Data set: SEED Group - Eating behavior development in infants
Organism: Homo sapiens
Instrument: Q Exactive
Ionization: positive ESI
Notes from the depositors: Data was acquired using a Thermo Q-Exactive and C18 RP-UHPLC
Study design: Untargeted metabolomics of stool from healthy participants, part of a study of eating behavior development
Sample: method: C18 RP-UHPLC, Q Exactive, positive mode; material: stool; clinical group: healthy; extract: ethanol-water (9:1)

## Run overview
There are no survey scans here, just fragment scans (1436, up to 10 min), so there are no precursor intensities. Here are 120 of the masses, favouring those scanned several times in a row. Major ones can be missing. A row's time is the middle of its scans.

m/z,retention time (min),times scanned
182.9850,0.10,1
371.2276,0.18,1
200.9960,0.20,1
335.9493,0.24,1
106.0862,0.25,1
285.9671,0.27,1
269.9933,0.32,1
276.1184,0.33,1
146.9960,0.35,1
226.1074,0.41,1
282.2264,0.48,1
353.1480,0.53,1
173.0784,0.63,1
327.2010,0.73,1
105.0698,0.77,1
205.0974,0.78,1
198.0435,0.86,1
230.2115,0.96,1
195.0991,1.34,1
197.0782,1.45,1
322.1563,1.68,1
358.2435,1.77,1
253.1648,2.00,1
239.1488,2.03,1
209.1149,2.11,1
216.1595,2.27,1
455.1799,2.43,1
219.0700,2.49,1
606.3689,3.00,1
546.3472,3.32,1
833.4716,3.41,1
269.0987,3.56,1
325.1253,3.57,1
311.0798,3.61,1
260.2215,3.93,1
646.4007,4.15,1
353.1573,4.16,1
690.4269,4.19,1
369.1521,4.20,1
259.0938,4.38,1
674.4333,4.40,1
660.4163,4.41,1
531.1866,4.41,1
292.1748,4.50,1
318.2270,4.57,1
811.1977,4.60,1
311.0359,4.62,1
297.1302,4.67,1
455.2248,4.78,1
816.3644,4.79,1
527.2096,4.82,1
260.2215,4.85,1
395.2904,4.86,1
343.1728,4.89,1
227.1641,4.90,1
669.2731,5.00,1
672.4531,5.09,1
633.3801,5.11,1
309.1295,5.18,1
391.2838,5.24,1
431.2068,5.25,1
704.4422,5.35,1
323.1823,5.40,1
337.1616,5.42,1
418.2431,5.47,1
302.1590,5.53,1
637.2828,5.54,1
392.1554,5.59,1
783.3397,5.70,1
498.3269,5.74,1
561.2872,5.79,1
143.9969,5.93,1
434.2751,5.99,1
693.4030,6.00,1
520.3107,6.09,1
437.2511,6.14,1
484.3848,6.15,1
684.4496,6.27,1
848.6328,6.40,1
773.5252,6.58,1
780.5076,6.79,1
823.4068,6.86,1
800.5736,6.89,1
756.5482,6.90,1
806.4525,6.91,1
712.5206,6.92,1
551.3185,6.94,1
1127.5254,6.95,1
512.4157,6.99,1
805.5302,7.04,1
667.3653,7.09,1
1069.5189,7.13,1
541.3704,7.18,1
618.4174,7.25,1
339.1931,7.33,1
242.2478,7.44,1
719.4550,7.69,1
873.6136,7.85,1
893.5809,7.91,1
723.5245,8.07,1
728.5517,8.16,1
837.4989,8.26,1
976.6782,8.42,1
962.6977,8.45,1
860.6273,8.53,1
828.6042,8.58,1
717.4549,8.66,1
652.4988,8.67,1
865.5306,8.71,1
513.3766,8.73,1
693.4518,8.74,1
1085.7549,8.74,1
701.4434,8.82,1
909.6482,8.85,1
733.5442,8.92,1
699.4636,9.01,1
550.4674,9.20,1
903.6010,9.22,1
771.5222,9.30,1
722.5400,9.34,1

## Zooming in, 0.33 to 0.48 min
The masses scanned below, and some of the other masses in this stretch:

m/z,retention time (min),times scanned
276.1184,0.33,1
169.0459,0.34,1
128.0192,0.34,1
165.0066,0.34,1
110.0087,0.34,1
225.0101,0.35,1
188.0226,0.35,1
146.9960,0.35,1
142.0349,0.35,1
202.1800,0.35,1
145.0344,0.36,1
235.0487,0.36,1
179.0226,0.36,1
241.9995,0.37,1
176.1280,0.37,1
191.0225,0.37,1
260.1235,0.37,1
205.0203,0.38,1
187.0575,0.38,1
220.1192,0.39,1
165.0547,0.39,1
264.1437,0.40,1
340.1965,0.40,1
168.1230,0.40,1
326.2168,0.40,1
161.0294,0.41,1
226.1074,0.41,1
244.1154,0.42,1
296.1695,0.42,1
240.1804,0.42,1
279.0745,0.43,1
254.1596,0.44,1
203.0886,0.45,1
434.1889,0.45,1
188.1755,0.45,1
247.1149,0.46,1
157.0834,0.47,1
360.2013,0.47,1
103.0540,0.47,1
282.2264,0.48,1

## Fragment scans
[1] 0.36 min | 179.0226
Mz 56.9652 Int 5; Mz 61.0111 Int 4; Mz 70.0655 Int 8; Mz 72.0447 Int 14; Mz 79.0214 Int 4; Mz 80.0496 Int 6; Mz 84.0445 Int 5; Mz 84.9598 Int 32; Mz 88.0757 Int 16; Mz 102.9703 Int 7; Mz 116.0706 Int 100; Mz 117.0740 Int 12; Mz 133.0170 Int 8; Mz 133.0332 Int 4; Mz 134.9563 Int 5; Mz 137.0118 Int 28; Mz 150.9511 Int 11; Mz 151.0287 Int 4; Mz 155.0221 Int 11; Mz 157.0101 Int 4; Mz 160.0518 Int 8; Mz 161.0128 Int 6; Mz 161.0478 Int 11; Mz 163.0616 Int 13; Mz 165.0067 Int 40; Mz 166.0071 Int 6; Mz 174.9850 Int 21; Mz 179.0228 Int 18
Likely calcium adduct ion: CaC4H11O5+. A better scan would help confirm this. Confidence 0.81.

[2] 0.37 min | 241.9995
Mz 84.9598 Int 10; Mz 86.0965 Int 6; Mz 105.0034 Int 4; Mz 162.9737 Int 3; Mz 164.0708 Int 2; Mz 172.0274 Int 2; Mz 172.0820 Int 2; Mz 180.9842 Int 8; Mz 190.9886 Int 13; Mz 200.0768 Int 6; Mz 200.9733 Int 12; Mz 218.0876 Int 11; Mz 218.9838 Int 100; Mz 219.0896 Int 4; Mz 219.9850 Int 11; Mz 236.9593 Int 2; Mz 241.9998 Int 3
Likely inorganic or metal-containing ion. A better scan would help confirm this. Confidence 0.78.

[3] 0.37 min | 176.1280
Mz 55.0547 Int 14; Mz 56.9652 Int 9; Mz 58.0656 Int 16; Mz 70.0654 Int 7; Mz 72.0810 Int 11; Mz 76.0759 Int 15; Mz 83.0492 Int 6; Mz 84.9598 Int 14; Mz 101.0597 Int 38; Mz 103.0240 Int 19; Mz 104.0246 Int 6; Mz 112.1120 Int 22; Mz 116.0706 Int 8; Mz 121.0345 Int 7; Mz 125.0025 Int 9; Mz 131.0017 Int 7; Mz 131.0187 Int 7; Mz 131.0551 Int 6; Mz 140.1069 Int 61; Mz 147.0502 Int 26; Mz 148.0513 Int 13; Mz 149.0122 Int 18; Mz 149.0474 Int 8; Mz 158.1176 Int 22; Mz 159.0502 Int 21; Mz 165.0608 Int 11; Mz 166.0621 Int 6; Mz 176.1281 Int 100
C8H18NO3+; most likely C8H17NO3 as [M+H]+. No structure assigned. A better scan would help confirm this. Confidence 0.93.
Structure candidates for C8H17NO3 [M+H]+, most likely first: 5-(2-hydroxypropylamino)pentanoic acid, CC(O)CNCCCCC(=O)O (0.26); none of these (0.74)
Assigned peaks: 176.1281 C8H18NO3+ precursor; 158.1176 C8H16NO2+ loss of H2O; 140.1069 C8H14NO+ loss of 2 H2O; 116.0706 C5H10NO2+ loss of C3H8O; 112.1120 C7H14N+ loss of CH2O2 + H2O; 101.0597 C5H9O2+ loss of C3H9NO; 83.0492 C5H7O+; 76.0759 C3H10NO+; 72.0810 C4H10N+; 70.0654 C4H8N+; 58.0656 C3H8N+; 55.0547 C4H7+

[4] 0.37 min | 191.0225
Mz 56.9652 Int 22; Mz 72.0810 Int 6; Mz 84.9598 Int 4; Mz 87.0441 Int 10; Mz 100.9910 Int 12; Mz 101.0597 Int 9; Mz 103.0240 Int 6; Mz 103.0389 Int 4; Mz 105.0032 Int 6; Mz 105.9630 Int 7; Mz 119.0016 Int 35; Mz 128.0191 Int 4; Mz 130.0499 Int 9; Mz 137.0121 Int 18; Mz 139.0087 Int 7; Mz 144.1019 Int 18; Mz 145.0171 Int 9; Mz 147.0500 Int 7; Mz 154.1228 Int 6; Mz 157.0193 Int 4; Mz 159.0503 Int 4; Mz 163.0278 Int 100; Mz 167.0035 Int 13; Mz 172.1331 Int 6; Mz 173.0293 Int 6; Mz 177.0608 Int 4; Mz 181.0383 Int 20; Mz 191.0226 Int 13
Likely calcium adduct ion: CaC5H11O5+. Confidence 0.94.

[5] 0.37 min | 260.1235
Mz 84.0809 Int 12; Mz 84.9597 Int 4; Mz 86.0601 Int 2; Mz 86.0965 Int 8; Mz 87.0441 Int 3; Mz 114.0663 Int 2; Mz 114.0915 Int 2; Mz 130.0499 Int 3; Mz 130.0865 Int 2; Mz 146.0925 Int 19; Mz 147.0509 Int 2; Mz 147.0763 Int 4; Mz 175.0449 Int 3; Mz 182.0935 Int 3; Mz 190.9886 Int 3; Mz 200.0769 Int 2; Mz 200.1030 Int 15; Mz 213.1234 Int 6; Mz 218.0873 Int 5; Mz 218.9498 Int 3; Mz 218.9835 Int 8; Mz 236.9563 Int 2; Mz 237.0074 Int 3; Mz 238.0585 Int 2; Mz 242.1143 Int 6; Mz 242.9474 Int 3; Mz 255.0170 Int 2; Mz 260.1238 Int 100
Tentative composition C10H18N3O5+. A better scan would help confirm this. Confidence 0.83.
Structure candidates, most likely first: Thymidine, Cc1cn(C2CC(O)C(CO)O2)c(=O)[nH]c1=O as [M+NH4]+ (0.18); Cc1cn(C2OCC(O)C2CO)c(=O)nc1O as [M+NH4]+ (0.05); 5-Methyl-3-deoxyuridine, Cc1cn(C2OC(CO)CC2O)c(=O)[nH]c1=O as [M+NH4]+ (0.03); CC(=O)NC(C)C(=O)NC(CCC(N)=O)C(=O)O as [M+H]+ (0.03); none of these (0.71)
Assigned peaks: 260.1238 C10H18N3O5+ precursor; 242.1143 C10H16N3O4+ loss of H2O; 200.1030 C8H14N3O3+ loss of C2H4O2; 147.0763 C5H11N2O3+; 146.0925 C5H12N3O2+; 130.0865 C6H12NO2+; 130.0499 C5H8NO3+; 114.0915 C6H12NO+; 114.0663 C4H8N3O+; 87.0441 C4H7O2+; 86.0965 C5H12N+; 86.0601 C4H8NO+; 84.0809 C5H10N+

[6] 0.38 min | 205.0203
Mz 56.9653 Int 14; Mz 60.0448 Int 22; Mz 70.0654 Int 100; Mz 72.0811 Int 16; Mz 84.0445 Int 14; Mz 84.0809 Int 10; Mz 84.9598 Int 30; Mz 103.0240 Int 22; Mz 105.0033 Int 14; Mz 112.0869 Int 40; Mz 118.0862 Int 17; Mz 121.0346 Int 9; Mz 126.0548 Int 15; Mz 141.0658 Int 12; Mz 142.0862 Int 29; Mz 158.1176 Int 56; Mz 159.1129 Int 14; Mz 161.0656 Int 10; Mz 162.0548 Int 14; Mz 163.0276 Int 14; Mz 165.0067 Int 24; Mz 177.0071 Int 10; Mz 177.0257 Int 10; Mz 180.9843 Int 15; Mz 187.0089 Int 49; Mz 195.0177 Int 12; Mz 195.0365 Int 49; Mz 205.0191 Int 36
Neutral losses: H2O to 187.0089.

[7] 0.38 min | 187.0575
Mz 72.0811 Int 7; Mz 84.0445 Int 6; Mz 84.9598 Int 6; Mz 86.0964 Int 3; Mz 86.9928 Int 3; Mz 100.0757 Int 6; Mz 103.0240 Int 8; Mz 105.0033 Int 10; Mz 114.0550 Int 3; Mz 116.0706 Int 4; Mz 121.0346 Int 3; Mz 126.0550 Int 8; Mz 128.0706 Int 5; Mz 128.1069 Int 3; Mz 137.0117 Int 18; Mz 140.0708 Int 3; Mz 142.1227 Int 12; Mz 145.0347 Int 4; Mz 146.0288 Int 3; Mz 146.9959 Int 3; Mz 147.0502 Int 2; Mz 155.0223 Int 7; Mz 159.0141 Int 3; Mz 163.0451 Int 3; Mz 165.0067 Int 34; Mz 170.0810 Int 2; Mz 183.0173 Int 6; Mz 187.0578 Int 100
Tentative composition C6H12NaO5+. A better scan would help confirm this.

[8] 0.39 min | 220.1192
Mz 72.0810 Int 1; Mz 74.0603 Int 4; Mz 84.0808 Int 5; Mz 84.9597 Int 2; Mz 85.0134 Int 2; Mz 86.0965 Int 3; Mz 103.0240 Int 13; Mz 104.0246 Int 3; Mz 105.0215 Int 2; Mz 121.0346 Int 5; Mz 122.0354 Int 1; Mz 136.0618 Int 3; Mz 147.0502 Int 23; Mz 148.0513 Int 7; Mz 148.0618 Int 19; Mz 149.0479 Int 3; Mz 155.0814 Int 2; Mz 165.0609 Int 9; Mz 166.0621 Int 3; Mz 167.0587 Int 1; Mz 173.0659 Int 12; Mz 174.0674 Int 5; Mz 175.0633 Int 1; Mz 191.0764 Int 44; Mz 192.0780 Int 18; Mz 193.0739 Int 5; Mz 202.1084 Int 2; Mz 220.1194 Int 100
Composition C10H14N5O+; not identified further.

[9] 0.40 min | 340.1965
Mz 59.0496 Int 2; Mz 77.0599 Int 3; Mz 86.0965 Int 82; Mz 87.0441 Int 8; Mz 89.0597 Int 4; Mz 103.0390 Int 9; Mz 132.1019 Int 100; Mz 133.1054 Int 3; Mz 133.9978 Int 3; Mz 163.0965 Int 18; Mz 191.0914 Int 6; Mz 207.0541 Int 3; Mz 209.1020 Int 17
Tentative composition C14H30NO8+. Confidence 0.66.
Assigned peaks: 209.1020 C8H17O6+; 191.0914 C8H15O5+; 163.0965 C7H15O4+; 132.1019 C6H14NO2+; 103.0390 C4H7O3+; 87.0441 C4H7O2+; 86.0965 C5H12N+

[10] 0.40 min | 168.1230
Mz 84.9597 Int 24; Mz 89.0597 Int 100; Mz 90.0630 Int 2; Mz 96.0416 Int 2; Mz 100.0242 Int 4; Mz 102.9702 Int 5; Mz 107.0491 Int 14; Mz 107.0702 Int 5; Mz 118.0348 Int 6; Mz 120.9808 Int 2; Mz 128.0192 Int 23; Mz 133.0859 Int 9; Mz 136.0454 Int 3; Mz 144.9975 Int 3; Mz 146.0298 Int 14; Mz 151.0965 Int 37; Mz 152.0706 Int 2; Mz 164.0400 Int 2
Tentatively Triethylene glycol, OCCOCCOCCO (C6H14O4, [M+NH4]+). Confidence 0.69. Likely class: Organooxygen compounds.
Structure candidates for C6H14O4 [M+NH4]+, most likely first: Triethylene glycol, OCCOCCOCCO (0.69); 1-[1-(1-hydroxyethoxy)ethoxy]ethanol, CC(O)OC(C)OC(C)O (0.04); none of these (0.27)
Assigned peaks: 151.0965 C6H15O4+ loss of NH3; 107.0702 C4H11O3+ loss of C2H7NO; 89.0597 C4H9O2+

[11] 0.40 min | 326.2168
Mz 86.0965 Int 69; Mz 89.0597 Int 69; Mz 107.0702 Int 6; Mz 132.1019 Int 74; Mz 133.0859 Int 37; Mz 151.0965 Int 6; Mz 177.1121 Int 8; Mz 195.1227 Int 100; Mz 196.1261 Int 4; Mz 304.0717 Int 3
Tentative composition C14H32NO7+. This ion alone may not settle the call. Confidence 0.84.
Assigned peaks: 195.1227 C8H19O5+; 177.1121 C8H17O4+; 151.0965 C6H15O4+; 132.1019 C6H14NO2+; 107.0702 C4H11O3+; 89.0597 C4H9O2+; 86.0965 C5H12N+

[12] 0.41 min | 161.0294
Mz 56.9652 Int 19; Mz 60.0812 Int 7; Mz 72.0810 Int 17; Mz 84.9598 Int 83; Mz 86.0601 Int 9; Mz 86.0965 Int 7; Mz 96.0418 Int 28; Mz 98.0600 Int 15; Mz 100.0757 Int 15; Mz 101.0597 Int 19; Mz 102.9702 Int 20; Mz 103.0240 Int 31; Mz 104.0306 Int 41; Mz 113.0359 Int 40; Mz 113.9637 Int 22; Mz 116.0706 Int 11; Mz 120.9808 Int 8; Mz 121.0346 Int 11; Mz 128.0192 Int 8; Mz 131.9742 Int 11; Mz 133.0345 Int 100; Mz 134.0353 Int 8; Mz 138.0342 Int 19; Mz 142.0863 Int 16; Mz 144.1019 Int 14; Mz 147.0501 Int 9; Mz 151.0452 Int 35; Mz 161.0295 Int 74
Likely inorganic or metal-containing ion. A better scan would help confirm this. Confidence 0.78.

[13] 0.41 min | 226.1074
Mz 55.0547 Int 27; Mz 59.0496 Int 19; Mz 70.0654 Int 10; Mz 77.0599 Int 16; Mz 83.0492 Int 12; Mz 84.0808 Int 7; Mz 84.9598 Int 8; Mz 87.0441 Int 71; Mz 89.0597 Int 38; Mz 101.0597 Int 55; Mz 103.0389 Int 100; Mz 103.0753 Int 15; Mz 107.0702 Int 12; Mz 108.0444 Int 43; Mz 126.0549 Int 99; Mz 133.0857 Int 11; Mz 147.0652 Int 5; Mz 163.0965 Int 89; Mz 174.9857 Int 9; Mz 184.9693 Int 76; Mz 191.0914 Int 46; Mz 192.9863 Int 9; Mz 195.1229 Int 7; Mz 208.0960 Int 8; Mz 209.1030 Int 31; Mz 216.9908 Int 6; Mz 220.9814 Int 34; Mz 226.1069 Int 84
C11H16NO4+; most likely C11H15NO4 as [M+H]+. No structure assigned. Confidence 0.74.
Assigned peaks: 226.1069 C11H16NO4+ precursor; 208.0960 C11H14NO3+ loss of H2O; 147.0652 C6H11O4+ loss of C5H5N; 126.0549 C6H8NO2+; 108.0444 C6H6NO+; 107.0702 C4H11O3+; 103.0753 C5H11O2+; 103.0389 C4H7O3+; 101.0597 C5H9O2+; 89.0597 C4H9O2+; 87.0441 C4H7O2+; 84.0808 C5H10N+; 83.0492 C5H7O+; 77.0599 C3H9O2+; 70.0654 C4H8N+; 59.0496 C3H7O+; 55.0547 C4H7+

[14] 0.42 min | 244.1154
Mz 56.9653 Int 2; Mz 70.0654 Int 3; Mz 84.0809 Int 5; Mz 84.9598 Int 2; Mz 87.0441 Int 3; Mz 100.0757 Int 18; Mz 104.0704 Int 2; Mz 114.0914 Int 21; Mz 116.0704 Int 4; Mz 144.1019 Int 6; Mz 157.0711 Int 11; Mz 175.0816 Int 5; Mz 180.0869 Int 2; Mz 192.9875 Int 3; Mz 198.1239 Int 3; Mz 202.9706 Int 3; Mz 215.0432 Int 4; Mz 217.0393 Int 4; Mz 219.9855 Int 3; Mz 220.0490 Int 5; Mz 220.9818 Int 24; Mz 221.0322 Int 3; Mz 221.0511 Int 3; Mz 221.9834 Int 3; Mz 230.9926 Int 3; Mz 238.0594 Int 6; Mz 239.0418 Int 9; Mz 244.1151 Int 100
Composition C9H19NNaO5+; not identified further. This ion alone may not settle the call.

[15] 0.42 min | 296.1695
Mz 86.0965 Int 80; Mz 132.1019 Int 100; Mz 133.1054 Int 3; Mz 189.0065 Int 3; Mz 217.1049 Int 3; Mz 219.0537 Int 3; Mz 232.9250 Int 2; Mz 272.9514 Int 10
By mass alone: 132.1019 C6H14NO2+, 86.0965 C5H12N+. Possible markers: 86.0965 (leucine or isoleucine immonium). Candidate ion formulas, none certain: C12H26NO7+ 0.26.

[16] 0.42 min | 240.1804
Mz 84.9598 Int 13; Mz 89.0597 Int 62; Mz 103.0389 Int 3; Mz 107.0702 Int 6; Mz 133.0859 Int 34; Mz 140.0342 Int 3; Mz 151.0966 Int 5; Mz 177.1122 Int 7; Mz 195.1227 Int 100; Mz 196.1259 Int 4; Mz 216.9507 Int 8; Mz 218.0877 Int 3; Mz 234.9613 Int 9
[M+NH4]+ of C10H22O5, probably 3,6,9,12-Tetraoxatetradecan-1-ol, CCOCCOCCOCCOCCO. Confidence 0.72. Likely class: Organooxygen compounds.
Structure candidates for C10H22O5 [M+NH4]+, most likely first: 3,6,9,12-Tetraoxatetradecan-1-ol, CCOCCOCCOCCOCCO (0.72); none of these (0.28)
Assigned peaks: 195.1227 C8H19O5+ loss of C2H7N; 177.1122 C8H17O4+; 151.0966 C6H15O4+ (*OCCOCCOCCO); 107.0702 C4H11O3+ (*OCCOCCO); 89.0597 C4H9O2+

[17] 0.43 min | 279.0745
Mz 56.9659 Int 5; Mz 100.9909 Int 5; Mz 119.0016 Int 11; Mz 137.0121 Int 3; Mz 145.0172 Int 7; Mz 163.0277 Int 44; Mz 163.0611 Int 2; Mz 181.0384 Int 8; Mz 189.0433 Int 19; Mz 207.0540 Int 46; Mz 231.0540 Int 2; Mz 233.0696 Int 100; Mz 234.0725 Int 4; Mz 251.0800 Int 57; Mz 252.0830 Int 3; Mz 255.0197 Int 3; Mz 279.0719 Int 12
Likely metal adduct ion. Confidence 0.60.

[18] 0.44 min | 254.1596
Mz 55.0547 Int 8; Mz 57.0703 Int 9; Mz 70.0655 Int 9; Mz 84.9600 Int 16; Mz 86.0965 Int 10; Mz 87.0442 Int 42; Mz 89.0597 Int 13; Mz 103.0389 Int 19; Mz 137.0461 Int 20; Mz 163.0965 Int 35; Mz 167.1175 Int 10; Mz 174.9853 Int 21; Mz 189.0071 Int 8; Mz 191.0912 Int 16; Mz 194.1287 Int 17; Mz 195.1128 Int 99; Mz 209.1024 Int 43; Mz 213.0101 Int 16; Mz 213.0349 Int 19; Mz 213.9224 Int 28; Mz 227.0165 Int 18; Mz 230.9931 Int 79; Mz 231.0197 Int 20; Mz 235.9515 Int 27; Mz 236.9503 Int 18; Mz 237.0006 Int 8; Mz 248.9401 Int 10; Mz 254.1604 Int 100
Composition C10H24NO6+; not identified further. A better scan would help confirm this.

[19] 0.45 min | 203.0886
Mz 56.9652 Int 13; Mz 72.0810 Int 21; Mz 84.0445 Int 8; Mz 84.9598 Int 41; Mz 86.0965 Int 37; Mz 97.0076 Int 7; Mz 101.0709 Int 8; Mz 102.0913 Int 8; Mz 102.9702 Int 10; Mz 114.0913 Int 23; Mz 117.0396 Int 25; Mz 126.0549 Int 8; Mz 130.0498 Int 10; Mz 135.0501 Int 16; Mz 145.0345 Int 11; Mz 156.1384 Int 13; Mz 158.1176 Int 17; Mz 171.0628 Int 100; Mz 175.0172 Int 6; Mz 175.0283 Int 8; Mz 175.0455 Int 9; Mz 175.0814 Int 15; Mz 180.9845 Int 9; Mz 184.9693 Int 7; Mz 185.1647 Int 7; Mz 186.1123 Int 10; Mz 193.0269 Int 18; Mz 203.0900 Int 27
Neutral losses: CH4O to 171.0628. By mass alone: 130.0498 C5H8NO3+, 126.0549 C6H8NO2+, 101.0709 C4H9N2O+, 84.0445 C4H6NO+.

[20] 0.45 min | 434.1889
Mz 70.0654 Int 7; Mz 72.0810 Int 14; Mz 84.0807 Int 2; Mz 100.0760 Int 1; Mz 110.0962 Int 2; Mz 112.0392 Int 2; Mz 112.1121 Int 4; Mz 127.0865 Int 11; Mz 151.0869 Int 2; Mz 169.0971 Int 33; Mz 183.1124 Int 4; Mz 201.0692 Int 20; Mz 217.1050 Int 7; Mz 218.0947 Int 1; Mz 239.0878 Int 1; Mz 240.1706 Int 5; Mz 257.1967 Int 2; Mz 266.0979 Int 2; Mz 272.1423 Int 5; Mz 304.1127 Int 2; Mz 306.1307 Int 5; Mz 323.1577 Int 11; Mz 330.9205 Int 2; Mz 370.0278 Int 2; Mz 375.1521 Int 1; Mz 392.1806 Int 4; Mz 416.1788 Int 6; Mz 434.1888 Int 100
C17H32N5O4S2+; most likely C17H31N5O4S2 as [M+H]+. No structure assigned. Confidence 0.85. Likely class: Carboxylic acids and derivatives.
Assigned peaks: 434.1888 C17H32N5O4S2+ precursor; 416.1788 C17H30N5O3S2+ loss of H2O; 323.1577 C12H27N4O2S2+; 306.1307 C12H24N3O2S2+; 304.1127 C15H18N3O2S+; 272.1423 C12H22N3O2S+; 257.1967 C12H25N4O2+; 240.1706 C12H22N3O2+; 239.0878 C8H19N2O2S2+; 217.1050 C14H17S+; 183.1124 C9H15N2O2+; 169.0971 C8H13N2O2+; 151.0869 C8H11N2O+; 127.0865 C6H11N2O+; 112.1121 C7H14N+; 112.0392 C5H6NO2+; 110.0962 C7H12N+; 84.0807 C5H10N+; 72.0810 C4H10N+; 70.0654 C4H8N+

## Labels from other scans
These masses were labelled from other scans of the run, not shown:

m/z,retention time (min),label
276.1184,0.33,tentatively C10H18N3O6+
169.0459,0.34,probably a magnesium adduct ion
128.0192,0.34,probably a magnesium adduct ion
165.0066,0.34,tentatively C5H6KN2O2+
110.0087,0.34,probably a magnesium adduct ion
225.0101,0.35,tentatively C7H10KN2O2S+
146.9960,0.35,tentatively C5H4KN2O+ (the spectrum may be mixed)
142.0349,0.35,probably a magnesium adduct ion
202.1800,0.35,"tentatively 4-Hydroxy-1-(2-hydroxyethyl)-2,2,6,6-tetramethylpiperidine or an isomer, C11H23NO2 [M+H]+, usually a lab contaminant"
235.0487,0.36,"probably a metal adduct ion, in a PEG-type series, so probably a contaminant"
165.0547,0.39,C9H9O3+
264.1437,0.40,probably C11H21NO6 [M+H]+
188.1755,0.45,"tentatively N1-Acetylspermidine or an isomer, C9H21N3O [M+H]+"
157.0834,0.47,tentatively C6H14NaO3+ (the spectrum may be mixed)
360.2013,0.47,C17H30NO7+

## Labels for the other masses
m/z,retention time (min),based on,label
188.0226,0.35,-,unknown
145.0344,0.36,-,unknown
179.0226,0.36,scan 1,probably a calcium adduct ion
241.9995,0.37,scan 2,probably an inorganic or metal-containing ion
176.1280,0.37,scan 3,probably C8H17NO3 [M+H]+
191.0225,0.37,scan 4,"probably a calcium adduct ion, in a PEG-type series, so probably a contaminant"
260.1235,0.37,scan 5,tentatively C10H18N3O5+
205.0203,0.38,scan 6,unknown
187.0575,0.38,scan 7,tentatively C6H12NaO5+
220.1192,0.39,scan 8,probably C10H14N5O+
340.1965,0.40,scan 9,tentatively C14H30NO8+
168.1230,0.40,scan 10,"tentatively Triethylene glycol, C6H14O4 [M+NH4]+, usually a lab contaminant"
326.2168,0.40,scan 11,tentatively C14H32NO7+
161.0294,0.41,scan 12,probably an inorganic or metal-containing ion
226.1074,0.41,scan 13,probably C11H15NO4 [M+H]+
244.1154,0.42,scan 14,probably C9H19NNaO5+
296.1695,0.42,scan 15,unknown
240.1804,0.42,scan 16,"likely 3,6,9,12-Tetraoxatetradecan-1-ol, C10H22O5 [M+NH4]+, usually a lab contaminant"
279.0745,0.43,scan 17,"probably a metal adduct ion, in a PEG-type series, so probably a contaminant"
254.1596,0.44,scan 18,probably C10H24NO6+
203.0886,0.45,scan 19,unknown
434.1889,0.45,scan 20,probably C17H31N5O4S2 [M+H]+
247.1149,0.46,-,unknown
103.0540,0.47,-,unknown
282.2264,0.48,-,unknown